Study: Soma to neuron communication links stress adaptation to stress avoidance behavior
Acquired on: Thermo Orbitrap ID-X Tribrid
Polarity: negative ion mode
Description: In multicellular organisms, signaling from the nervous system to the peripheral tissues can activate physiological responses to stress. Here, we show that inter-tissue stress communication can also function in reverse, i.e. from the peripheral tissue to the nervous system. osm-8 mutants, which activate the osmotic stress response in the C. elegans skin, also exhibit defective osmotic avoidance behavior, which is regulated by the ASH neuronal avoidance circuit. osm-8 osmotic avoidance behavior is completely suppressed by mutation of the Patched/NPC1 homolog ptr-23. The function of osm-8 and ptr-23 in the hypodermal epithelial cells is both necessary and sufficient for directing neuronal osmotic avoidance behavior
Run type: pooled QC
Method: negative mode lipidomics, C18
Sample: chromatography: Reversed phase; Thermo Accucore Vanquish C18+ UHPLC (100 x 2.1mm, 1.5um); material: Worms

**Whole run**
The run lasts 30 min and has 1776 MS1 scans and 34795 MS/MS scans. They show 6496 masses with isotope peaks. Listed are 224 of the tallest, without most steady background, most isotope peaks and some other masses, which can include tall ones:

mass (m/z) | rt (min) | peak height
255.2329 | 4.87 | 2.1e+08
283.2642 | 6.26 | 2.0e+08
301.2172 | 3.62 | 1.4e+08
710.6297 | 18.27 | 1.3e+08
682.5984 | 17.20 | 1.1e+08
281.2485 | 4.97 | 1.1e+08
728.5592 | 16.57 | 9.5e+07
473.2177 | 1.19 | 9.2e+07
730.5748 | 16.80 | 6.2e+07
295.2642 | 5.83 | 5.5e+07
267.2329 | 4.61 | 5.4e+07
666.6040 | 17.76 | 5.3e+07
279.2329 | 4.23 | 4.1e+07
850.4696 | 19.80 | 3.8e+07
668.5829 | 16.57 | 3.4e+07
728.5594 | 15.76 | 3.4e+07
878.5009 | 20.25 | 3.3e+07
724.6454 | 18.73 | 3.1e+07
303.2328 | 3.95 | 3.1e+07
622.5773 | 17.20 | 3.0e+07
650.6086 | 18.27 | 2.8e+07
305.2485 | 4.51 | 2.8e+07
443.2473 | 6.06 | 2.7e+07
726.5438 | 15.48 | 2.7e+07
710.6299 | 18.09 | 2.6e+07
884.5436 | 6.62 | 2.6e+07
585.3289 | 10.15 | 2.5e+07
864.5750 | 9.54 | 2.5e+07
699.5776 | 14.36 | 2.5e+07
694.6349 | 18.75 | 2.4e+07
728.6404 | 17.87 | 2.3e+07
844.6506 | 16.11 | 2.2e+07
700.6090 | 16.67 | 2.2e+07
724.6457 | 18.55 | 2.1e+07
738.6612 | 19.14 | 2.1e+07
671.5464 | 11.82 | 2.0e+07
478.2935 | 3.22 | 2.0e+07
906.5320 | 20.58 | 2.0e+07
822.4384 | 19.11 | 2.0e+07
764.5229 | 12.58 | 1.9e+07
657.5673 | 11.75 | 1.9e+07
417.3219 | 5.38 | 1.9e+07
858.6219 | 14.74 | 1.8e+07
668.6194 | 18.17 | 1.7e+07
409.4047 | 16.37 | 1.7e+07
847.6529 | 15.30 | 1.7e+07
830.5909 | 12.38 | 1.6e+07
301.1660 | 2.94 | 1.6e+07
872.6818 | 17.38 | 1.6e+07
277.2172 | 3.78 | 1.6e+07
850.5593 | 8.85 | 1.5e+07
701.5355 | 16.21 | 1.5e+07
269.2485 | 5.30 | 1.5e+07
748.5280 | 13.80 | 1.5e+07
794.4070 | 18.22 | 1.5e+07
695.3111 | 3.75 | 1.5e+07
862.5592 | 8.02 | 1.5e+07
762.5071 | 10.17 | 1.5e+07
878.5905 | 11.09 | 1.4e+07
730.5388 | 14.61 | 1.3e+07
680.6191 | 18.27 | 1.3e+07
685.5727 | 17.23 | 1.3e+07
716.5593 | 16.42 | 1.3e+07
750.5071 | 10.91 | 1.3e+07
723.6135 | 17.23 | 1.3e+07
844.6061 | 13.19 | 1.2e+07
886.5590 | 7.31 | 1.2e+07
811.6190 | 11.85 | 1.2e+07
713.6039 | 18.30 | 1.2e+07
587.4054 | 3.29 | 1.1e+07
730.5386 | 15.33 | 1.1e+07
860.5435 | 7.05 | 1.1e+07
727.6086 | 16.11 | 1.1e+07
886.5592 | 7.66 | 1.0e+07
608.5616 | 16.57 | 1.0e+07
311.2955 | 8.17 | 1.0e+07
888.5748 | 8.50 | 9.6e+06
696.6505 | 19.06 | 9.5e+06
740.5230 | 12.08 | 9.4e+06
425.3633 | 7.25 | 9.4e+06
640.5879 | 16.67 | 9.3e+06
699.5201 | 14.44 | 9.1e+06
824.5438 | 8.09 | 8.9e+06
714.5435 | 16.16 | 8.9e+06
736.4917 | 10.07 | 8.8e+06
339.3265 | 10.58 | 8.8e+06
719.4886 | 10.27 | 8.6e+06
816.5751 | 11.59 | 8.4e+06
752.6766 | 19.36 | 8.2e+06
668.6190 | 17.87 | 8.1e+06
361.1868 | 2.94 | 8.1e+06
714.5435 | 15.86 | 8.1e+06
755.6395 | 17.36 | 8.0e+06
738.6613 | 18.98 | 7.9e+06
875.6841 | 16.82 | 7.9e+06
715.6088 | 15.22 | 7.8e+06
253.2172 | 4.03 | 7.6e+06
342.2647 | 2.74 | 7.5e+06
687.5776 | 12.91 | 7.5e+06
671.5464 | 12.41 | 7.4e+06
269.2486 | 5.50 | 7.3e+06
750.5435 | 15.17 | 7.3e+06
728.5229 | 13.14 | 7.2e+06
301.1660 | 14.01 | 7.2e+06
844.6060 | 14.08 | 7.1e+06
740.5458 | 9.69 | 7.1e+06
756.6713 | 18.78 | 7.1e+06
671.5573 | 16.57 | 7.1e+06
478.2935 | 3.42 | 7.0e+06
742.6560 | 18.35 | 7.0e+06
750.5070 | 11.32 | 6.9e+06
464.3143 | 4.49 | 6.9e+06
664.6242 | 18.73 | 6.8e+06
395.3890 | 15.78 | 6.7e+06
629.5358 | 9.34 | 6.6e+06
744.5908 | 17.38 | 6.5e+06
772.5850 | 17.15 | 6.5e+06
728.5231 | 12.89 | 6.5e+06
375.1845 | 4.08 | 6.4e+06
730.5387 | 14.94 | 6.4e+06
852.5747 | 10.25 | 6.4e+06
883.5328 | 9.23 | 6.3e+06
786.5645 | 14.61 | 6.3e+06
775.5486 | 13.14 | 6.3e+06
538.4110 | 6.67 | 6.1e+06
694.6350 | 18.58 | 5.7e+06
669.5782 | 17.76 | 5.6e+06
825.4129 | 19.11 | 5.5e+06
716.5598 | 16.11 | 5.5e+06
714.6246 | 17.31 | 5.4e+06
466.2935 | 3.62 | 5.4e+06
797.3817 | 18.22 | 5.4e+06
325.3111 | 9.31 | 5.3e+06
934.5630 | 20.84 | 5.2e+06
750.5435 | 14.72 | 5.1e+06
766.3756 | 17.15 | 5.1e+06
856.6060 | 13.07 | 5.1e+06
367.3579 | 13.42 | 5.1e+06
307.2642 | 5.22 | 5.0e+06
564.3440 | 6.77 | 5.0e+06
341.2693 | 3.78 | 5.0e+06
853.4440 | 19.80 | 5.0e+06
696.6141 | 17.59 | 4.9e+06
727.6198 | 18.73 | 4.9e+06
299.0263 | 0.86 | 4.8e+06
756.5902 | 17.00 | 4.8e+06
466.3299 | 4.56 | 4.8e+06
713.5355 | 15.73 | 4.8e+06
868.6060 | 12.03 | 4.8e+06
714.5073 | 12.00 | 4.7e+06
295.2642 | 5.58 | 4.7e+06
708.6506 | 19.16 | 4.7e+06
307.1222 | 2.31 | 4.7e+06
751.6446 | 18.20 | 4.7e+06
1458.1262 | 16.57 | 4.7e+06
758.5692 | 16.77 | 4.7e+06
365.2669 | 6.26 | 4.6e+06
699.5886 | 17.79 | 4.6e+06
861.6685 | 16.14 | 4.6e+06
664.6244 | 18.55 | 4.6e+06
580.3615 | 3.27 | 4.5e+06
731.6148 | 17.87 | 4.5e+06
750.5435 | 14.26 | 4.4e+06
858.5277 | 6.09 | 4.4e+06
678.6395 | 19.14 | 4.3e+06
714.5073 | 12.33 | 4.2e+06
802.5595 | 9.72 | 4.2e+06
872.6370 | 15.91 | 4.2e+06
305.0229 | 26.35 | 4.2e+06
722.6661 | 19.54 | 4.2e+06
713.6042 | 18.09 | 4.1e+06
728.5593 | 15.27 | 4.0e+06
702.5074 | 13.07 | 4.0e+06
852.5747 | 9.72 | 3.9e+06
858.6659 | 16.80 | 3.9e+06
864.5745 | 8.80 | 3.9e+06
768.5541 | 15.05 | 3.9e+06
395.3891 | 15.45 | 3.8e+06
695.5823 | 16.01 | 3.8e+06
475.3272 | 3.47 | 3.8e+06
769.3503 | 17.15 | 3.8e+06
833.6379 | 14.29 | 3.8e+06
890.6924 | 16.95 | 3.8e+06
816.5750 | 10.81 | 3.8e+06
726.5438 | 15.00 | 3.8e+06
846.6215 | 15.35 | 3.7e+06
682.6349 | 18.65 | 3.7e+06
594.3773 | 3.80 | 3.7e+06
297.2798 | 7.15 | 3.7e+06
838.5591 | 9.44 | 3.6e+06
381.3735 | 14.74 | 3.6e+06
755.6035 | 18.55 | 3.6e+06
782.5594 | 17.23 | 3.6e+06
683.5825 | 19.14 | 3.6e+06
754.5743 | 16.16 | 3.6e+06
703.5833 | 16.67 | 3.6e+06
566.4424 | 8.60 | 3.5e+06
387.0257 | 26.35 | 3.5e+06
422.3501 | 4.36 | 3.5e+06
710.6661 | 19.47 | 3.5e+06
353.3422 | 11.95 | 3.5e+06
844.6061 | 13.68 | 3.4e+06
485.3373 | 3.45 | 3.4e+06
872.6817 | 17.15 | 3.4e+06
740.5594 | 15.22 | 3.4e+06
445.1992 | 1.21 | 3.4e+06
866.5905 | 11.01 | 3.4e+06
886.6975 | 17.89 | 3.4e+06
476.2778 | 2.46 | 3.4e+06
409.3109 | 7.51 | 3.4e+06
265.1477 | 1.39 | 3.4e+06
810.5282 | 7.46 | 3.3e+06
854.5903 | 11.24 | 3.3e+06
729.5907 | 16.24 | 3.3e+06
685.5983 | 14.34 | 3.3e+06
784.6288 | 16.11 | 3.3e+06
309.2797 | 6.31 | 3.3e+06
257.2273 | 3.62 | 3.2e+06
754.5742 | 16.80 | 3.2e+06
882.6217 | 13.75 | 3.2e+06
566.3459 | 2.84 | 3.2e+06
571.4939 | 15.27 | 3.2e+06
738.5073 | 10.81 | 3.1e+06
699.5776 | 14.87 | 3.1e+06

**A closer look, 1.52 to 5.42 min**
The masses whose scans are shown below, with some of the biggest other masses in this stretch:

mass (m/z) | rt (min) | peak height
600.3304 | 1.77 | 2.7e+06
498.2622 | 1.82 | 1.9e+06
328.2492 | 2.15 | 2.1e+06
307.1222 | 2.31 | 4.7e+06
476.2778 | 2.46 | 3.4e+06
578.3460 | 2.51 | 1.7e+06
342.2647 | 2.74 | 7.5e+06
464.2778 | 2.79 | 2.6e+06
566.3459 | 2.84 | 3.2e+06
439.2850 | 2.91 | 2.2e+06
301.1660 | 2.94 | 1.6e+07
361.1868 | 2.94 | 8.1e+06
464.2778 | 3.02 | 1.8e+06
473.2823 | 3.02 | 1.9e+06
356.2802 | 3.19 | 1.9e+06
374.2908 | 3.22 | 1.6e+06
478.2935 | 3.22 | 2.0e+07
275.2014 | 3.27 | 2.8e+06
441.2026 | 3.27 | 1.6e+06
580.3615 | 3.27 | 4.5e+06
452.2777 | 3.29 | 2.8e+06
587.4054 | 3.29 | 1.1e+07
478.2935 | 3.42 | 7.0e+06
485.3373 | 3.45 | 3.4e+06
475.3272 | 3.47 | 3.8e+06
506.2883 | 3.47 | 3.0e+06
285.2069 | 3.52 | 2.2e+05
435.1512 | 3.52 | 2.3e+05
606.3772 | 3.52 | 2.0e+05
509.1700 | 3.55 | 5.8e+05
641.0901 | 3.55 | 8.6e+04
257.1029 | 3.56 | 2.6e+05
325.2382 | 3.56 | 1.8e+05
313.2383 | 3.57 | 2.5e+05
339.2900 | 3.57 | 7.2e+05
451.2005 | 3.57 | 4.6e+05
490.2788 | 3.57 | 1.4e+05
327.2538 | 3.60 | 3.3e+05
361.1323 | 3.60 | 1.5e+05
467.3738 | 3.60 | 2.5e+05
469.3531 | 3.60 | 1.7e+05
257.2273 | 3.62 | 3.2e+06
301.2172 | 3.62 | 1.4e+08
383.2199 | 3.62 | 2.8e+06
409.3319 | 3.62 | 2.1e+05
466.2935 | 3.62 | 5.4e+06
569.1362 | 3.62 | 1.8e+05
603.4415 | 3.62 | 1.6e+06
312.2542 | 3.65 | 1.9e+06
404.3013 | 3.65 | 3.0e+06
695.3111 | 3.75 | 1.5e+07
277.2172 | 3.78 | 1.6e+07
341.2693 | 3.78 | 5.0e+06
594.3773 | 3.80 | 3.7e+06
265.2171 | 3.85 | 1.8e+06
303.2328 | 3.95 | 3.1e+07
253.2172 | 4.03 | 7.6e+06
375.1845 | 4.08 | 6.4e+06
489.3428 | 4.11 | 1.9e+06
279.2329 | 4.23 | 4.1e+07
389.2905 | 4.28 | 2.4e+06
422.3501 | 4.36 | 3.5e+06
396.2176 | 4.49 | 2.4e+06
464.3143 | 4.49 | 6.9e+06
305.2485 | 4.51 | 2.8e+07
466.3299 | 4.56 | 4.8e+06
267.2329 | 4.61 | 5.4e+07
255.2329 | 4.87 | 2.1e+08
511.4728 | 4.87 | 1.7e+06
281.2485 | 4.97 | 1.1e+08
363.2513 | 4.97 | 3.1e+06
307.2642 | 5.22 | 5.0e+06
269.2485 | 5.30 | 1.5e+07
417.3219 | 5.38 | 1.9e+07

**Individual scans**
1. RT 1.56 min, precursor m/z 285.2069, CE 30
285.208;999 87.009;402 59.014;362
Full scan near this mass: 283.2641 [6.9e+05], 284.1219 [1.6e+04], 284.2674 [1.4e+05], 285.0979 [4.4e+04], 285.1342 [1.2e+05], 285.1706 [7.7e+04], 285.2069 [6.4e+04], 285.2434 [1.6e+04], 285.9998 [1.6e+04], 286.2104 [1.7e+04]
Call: Composition C16H29O4-; not identified further.
Peak formulas, by exact mass:
59.014 = C2H3O2-
87.009 = C3H3O3- (C13H26O lost)
285.208 = C16H29O4- precursor

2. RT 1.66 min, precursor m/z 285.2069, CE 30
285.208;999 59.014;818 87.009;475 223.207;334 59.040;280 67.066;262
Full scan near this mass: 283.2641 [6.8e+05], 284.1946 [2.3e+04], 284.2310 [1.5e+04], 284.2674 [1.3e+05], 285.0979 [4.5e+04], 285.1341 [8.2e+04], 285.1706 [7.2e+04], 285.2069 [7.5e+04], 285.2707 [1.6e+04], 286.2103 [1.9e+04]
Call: Composition C16H29O4-; not identified further.
Peak formulas, by exact mass:
59.014 = C2H3O2-
87.009 = C3H3O3- (C13H26O lost)
223.207 = C15H27O- (CH2O3 lost)
285.208 = C16H29O4- precursor

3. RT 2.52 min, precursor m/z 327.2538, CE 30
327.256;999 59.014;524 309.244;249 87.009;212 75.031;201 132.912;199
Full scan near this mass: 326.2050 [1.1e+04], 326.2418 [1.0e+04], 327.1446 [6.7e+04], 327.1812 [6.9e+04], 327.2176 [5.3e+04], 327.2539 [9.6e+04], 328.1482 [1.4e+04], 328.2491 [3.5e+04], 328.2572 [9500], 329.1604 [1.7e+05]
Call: Composition C19H35O4-; not identified further.
Peak formulas, by exact mass:
59.014 = C2H3O2-
87.009 = C3H3O3-
309.244 = C19H33O3- (H2O lost)
327.256 = C19H35O4- precursor

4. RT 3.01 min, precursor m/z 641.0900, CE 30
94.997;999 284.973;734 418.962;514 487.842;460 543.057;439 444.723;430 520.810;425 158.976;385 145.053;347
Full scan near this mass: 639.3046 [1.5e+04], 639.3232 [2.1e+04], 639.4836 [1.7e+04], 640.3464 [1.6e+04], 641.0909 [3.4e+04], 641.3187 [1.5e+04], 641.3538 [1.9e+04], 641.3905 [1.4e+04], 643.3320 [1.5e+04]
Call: Reads as inorganic or metal-containing ion. The spectrum may be mixed.

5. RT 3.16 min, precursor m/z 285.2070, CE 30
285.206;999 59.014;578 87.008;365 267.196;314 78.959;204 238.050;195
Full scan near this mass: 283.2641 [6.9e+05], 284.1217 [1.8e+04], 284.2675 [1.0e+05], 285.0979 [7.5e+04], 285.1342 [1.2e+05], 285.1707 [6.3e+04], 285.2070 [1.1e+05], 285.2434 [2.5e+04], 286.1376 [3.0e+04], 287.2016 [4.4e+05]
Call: Composition C16H29O4-; not identified further.
Peak formulas, by exact mass:
59.014 = C2H3O2-
87.008 = C3H3O3- (C13H26O lost)
267.196 = C16H27O3- (H2O lost)
285.206 = C16H29O4- precursor

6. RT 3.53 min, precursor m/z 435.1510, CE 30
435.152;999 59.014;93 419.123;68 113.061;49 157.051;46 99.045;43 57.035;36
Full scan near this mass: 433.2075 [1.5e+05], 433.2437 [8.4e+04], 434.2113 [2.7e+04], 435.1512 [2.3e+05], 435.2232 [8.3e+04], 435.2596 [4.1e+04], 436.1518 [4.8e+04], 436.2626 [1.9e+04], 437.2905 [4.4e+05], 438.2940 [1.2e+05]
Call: Best ion formula, uncertain: C18H27O12-. A better scan would help confirm this.
Peak formulas, by exact mass:
57.035 = C3H5O-
59.014 = C2H3O2-
99.045 = C5H7O2-
113.061 = C6H9O2-
157.051 = C7H9O4-
435.152 = C18H27O12- precursor

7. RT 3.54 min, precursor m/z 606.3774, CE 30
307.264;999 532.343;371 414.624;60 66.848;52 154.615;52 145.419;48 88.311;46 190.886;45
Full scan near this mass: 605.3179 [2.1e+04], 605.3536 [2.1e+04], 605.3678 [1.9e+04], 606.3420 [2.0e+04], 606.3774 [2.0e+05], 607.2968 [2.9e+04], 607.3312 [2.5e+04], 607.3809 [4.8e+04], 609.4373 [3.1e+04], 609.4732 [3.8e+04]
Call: Tentatively the lipid LPC 20:2 (C28H54NO7P, [M+CH3COO]-). A better scan would help confirm this.
Peak formulas, by exact mass:
307.264 = C20H35O2-

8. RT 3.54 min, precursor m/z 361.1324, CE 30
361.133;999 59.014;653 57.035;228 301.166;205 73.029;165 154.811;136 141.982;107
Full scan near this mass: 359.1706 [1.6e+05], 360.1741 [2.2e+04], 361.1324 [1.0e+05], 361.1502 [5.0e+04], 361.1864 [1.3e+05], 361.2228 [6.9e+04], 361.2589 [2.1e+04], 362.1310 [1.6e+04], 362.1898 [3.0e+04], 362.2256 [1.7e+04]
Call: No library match. Formula candidates: C16H25O7S- 0.40. The spectrum may be mixed.

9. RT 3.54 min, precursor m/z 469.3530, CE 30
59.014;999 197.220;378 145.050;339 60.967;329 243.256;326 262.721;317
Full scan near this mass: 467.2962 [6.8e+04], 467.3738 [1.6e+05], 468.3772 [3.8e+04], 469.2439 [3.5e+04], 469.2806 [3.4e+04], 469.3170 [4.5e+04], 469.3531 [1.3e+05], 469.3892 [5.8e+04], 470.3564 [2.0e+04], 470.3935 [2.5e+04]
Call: Best ion formula, uncertain: C27H49O6-. A better scan would help confirm this. The spectrum may be mixed.

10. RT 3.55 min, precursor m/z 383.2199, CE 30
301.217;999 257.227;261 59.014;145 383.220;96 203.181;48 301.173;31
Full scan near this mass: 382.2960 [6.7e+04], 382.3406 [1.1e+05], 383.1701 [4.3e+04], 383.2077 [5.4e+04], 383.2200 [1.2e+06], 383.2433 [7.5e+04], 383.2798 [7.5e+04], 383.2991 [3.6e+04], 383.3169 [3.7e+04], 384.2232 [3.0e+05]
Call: Best ion formula, uncertain: C24H31O4-.
Peak formulas, by exact mass:
59.014 = C2H3O2-
203.181 = C15H23- (C9H8O4 lost)
301.217 = C20H29O2- (C4H2O2 lost)
383.220 = C24H31O4- precursor

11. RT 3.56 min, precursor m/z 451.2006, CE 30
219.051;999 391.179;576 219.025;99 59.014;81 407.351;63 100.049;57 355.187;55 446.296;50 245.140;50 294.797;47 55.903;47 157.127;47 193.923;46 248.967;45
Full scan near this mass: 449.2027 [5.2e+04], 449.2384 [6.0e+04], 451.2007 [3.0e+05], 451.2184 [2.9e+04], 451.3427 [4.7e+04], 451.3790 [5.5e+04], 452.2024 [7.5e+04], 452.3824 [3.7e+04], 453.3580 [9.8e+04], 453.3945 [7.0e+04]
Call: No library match. Formula candidates: C20H35O9S- 0.17. Losses from the precursor: C2H4O2 to 391.179.

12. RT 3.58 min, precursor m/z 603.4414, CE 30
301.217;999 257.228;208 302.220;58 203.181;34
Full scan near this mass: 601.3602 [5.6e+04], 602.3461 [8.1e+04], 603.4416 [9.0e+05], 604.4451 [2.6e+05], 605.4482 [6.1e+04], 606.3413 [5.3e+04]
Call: Composition C40H59O4-; not identified further.
Peak formulas, by exact mass:
257.228 = C19H29-
301.217 = C20H29O2-

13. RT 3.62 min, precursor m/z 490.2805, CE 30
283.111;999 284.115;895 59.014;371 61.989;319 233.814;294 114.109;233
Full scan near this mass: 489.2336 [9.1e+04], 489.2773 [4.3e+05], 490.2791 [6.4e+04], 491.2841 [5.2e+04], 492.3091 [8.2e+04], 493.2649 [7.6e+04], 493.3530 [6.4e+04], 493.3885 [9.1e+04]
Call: Best ion formula, uncertain: C28H42O5P-. What was isolated is the M+1 isotope of that ion.

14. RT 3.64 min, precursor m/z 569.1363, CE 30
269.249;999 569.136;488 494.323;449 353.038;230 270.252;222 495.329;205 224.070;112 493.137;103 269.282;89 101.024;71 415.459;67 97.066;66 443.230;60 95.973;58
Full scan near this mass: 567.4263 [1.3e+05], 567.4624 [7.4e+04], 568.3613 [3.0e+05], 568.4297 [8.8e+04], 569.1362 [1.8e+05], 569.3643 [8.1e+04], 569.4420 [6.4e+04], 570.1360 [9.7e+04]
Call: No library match. No confident formula. The spectrum may be mixed.

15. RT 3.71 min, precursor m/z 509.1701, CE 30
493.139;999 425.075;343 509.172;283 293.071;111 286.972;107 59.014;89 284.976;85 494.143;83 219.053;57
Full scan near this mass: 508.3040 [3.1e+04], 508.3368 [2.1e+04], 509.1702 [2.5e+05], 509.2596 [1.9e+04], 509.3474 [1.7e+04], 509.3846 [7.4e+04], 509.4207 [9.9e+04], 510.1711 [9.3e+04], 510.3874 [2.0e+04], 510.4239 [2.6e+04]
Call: Level 4: C23H31FN4O4S2 | [M-H]-.
Peak formulas, by exact mass:
59.014 = C2H3O2-
219.053 = C6H8FN4O4-
284.976 = C8H5N4O4S2-
286.972 = C8H4FN4O3S2-
293.071 = C12H13N4O3S-
425.075 = C17H18FN4O4S2- (C6H12 lost)
493.139 = C22H26FN4O4S2- (CH4 lost)
509.172 = C23H30FN4O4S2- precursor

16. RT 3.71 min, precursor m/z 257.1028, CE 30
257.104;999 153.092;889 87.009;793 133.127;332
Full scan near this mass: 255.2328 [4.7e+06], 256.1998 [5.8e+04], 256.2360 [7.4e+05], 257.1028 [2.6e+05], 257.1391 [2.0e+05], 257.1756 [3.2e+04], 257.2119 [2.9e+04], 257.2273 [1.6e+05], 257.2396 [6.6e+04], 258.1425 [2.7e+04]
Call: Composition C12H17O6-; not identified further.
Peak formulas, by exact mass:
87.009 = C3H3O3- (C9H14O3 lost)
153.092 = C9H13O2- (C3H4O4 lost)
257.104 = C12H17O6- precursor

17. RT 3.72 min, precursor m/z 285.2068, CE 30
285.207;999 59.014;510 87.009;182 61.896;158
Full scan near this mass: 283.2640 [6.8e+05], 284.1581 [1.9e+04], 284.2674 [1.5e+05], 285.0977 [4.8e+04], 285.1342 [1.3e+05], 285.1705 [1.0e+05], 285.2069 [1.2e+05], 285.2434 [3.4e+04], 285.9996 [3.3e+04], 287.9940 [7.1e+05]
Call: Likely formula C16H30O4 ([M-H]-, ion C16H29O4-). The spectrum may be mixed.
Peak formulas, by exact mass:
59.014 = C2H3O2-
87.009 = C3H3O3- (C13H26O lost)
285.207 = C16H29O4- precursor

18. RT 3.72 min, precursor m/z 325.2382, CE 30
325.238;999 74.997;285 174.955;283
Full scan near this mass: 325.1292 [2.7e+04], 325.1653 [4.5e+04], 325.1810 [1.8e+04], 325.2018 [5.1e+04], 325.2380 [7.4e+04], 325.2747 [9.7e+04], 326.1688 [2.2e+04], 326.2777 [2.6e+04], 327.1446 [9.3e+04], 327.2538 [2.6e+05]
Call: Best ion formula, uncertain: C19H33O4-. A better scan would help confirm this. The spectrum may be mixed.

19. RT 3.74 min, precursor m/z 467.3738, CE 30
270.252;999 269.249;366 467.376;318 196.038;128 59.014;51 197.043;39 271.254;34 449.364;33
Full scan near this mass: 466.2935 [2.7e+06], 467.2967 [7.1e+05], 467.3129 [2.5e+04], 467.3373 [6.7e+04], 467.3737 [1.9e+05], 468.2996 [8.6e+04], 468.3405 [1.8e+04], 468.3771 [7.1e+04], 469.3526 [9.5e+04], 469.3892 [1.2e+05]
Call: Best ion formula, uncertain: C28H51O5-. A better scan would help confirm this. The spectrum may be mixed.

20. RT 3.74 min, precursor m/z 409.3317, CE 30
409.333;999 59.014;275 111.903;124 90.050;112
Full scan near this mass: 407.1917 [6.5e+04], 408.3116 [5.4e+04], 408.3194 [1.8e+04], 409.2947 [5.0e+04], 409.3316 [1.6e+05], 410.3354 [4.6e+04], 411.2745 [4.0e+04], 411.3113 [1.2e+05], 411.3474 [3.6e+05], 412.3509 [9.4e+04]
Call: Best ion formula, uncertain: C25H45O4-. A better scan would help confirm this.
Peak formulas, by exact mass:
59.014 = C2H3O2-
409.333 = C25H45O4- precursor

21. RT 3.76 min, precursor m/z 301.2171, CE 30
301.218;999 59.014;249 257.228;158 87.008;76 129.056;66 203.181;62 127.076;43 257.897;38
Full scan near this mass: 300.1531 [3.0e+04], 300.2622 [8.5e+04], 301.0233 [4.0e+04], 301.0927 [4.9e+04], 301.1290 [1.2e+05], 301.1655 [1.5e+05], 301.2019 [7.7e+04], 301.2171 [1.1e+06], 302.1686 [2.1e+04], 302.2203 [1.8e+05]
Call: Tentatively the lipid FA 20:5 (C20H30O2, [M-H]-).
Peak formulas, by exact mass:
59.014 = C2H3O2-
127.076 = C7H11O2- (C13H18 lost)
203.181 = C15H23- (C5H6O2 lost)
257.228 = C19H29- (CO2 lost)
301.218 = C20H29O2- precursor

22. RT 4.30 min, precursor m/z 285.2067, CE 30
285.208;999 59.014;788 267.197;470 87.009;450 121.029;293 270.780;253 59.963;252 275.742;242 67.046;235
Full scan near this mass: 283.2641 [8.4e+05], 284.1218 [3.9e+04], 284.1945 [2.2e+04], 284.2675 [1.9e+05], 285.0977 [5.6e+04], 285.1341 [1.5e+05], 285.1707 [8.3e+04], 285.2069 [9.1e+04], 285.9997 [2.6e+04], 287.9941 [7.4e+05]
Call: Composition C16H29O4-; not identified further.
Peak formulas, by exact mass:
59.014 = C2H3O2-
87.009 = C3H3O3- (C13H26O lost)
121.029 = C7H5O2-
267.197 = C16H27O3- (H2O lost)
285.208 = C16H29O4- precursor

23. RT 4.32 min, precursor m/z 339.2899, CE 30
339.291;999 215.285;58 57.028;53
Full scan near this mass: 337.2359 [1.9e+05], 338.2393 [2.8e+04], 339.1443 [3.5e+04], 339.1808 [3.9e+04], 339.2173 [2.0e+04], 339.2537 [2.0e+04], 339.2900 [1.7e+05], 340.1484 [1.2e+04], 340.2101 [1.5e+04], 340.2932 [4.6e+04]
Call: Best ion formula, uncertain: C21H39O3-. A better scan would help confirm this.

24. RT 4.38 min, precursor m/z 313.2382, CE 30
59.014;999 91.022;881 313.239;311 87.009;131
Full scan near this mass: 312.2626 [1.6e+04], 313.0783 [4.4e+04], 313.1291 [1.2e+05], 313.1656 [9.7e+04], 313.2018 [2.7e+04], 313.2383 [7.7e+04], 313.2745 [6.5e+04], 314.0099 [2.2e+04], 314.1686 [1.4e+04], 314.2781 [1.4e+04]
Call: Best ion formula, uncertain: C18H33O4-. The spectrum may be mixed.
Peak formulas, by exact mass:
59.014 = C2H3O2-
87.009 = C3H3O3-
313.239 = C18H33O4- precursor

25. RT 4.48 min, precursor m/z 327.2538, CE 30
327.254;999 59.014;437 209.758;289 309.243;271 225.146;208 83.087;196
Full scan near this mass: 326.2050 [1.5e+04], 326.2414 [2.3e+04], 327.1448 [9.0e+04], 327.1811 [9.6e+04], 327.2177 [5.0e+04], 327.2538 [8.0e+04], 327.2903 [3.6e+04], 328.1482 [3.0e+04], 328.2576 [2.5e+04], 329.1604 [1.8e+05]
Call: Composition C19H35O4-; not identified further.
Peak formulas, by exact mass:
59.014 = C2H3O2-
83.087 = C6H11-
309.243 = C19H33O3- (H2O lost)
327.254 = C19H35O4- precursor

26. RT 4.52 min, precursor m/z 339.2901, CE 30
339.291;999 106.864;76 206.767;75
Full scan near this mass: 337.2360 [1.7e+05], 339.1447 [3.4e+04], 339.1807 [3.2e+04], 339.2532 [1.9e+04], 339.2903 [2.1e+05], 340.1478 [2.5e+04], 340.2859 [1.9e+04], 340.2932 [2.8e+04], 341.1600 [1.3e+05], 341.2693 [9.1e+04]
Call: Best ion formula, uncertain: C21H39O3-. A better scan would help confirm this.

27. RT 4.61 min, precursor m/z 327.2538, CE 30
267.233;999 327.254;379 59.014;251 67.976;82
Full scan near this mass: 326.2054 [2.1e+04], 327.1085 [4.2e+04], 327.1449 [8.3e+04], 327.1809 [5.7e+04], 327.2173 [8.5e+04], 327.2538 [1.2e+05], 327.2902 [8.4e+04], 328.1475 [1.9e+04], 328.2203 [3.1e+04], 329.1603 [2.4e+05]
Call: Composition C19H35O4-; not identified further.
Peak formulas, by exact mass:
59.014 = C2H3O2-
267.233 = C17H31O2- (C2H4O2 lost)
327.254 = C19H35O4- precursor

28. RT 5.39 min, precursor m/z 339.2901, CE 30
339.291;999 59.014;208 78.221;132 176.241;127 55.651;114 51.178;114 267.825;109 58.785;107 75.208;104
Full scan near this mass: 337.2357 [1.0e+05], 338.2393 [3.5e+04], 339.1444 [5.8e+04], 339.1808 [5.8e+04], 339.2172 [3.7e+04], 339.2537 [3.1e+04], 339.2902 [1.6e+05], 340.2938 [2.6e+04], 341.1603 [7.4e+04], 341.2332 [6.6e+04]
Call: Best ion formula, uncertain: C21H39O3-. A better scan would help confirm this. The spectrum may be mixed.

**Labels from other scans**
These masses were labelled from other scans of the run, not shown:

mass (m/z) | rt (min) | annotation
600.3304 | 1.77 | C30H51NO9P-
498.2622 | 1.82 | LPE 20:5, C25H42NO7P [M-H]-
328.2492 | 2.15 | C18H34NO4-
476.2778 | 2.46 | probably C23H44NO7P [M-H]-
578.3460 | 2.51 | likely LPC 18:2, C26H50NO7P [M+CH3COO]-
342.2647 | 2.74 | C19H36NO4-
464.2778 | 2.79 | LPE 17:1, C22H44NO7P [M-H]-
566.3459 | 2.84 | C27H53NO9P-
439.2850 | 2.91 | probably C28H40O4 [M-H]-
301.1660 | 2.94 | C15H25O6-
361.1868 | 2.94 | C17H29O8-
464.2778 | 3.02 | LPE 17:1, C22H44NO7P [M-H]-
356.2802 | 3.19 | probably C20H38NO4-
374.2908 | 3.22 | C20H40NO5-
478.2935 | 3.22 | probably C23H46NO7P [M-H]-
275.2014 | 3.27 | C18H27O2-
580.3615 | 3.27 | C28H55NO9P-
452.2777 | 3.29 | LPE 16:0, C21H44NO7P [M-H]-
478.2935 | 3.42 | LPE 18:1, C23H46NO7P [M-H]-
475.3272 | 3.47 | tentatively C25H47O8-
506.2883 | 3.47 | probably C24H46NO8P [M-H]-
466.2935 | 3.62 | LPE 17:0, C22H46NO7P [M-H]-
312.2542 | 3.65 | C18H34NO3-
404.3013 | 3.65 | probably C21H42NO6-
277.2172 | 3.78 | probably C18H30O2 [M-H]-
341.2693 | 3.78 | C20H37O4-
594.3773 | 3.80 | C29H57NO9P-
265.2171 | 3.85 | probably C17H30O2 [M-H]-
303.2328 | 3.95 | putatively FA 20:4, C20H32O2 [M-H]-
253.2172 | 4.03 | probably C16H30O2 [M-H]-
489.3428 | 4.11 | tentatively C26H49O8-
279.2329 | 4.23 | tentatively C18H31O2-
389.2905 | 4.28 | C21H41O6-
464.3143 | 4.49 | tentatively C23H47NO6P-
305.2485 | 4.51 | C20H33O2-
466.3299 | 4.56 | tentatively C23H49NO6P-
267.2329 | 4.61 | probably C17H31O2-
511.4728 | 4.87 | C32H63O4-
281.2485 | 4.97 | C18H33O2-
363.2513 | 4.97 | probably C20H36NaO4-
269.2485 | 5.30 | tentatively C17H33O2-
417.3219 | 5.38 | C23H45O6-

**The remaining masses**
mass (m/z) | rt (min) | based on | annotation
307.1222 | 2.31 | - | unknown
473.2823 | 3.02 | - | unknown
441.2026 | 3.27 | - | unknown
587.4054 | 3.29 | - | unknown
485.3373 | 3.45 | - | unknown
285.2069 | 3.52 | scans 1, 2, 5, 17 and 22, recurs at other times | probably C16H30O4 [M-H]- (the spectrum may be mixed) (perhaps background, or a peak's tail)
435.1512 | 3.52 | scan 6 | tentatively C18H27O12-
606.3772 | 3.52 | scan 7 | tentatively LPC 20:2, C28H54NO7P [M+CH3COO]-
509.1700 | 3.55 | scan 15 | probably C23H31FN4O4S2 [M-H]-
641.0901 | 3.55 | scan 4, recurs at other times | probably an inorganic or metal-containing ion (perhaps background, or a peak's tail)
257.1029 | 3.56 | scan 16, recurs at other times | C12H17O6- (perhaps background, or a peak's tail)
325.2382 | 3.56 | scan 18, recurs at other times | tentatively C19H33O4- (the spectrum may be mixed) (perhaps background, or a peak's tail)
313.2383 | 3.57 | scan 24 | tentatively C18H33O4- (the spectrum may be mixed)
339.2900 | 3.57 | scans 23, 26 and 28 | tentatively C21H39O3-
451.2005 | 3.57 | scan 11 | unknown
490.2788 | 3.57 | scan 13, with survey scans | probably an isotope peak of 489.2774
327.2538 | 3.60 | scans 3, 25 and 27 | C19H35O4-
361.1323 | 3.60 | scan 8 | unknown
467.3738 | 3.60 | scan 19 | tentatively C28H51O5- (the spectrum may be mixed)
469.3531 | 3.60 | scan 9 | tentatively C27H49O6- (the spectrum may be mixed)
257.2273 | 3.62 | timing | probably an in-source fragment of the molecule that gives 301.2172 (tentatively FA 20:5)
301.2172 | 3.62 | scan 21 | tentatively FA 20:5, C20H30O2 [M-H]-
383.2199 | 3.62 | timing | probably [M-H+CH3COONa]- of the molecule that gives 301.2172 (tentatively FA 20:5)
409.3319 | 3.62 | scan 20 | tentatively C25H45O4-
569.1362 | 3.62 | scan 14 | unknown
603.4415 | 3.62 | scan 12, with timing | probably [2M-H]- of the molecule that gives 301.2172 (tentatively FA 20:5)
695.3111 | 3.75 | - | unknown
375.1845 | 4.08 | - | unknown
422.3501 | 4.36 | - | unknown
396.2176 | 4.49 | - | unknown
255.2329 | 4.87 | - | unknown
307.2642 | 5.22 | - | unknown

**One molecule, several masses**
- At 3.62 min, 4 masses probably come from one molecule, tentatively FA 20:5 (C20H30O2): 301.2172 [M-H]-, 383.2199 [M-H+CH3COONa]-, 603.4415 [2M-H]- and 257.2273 fragment.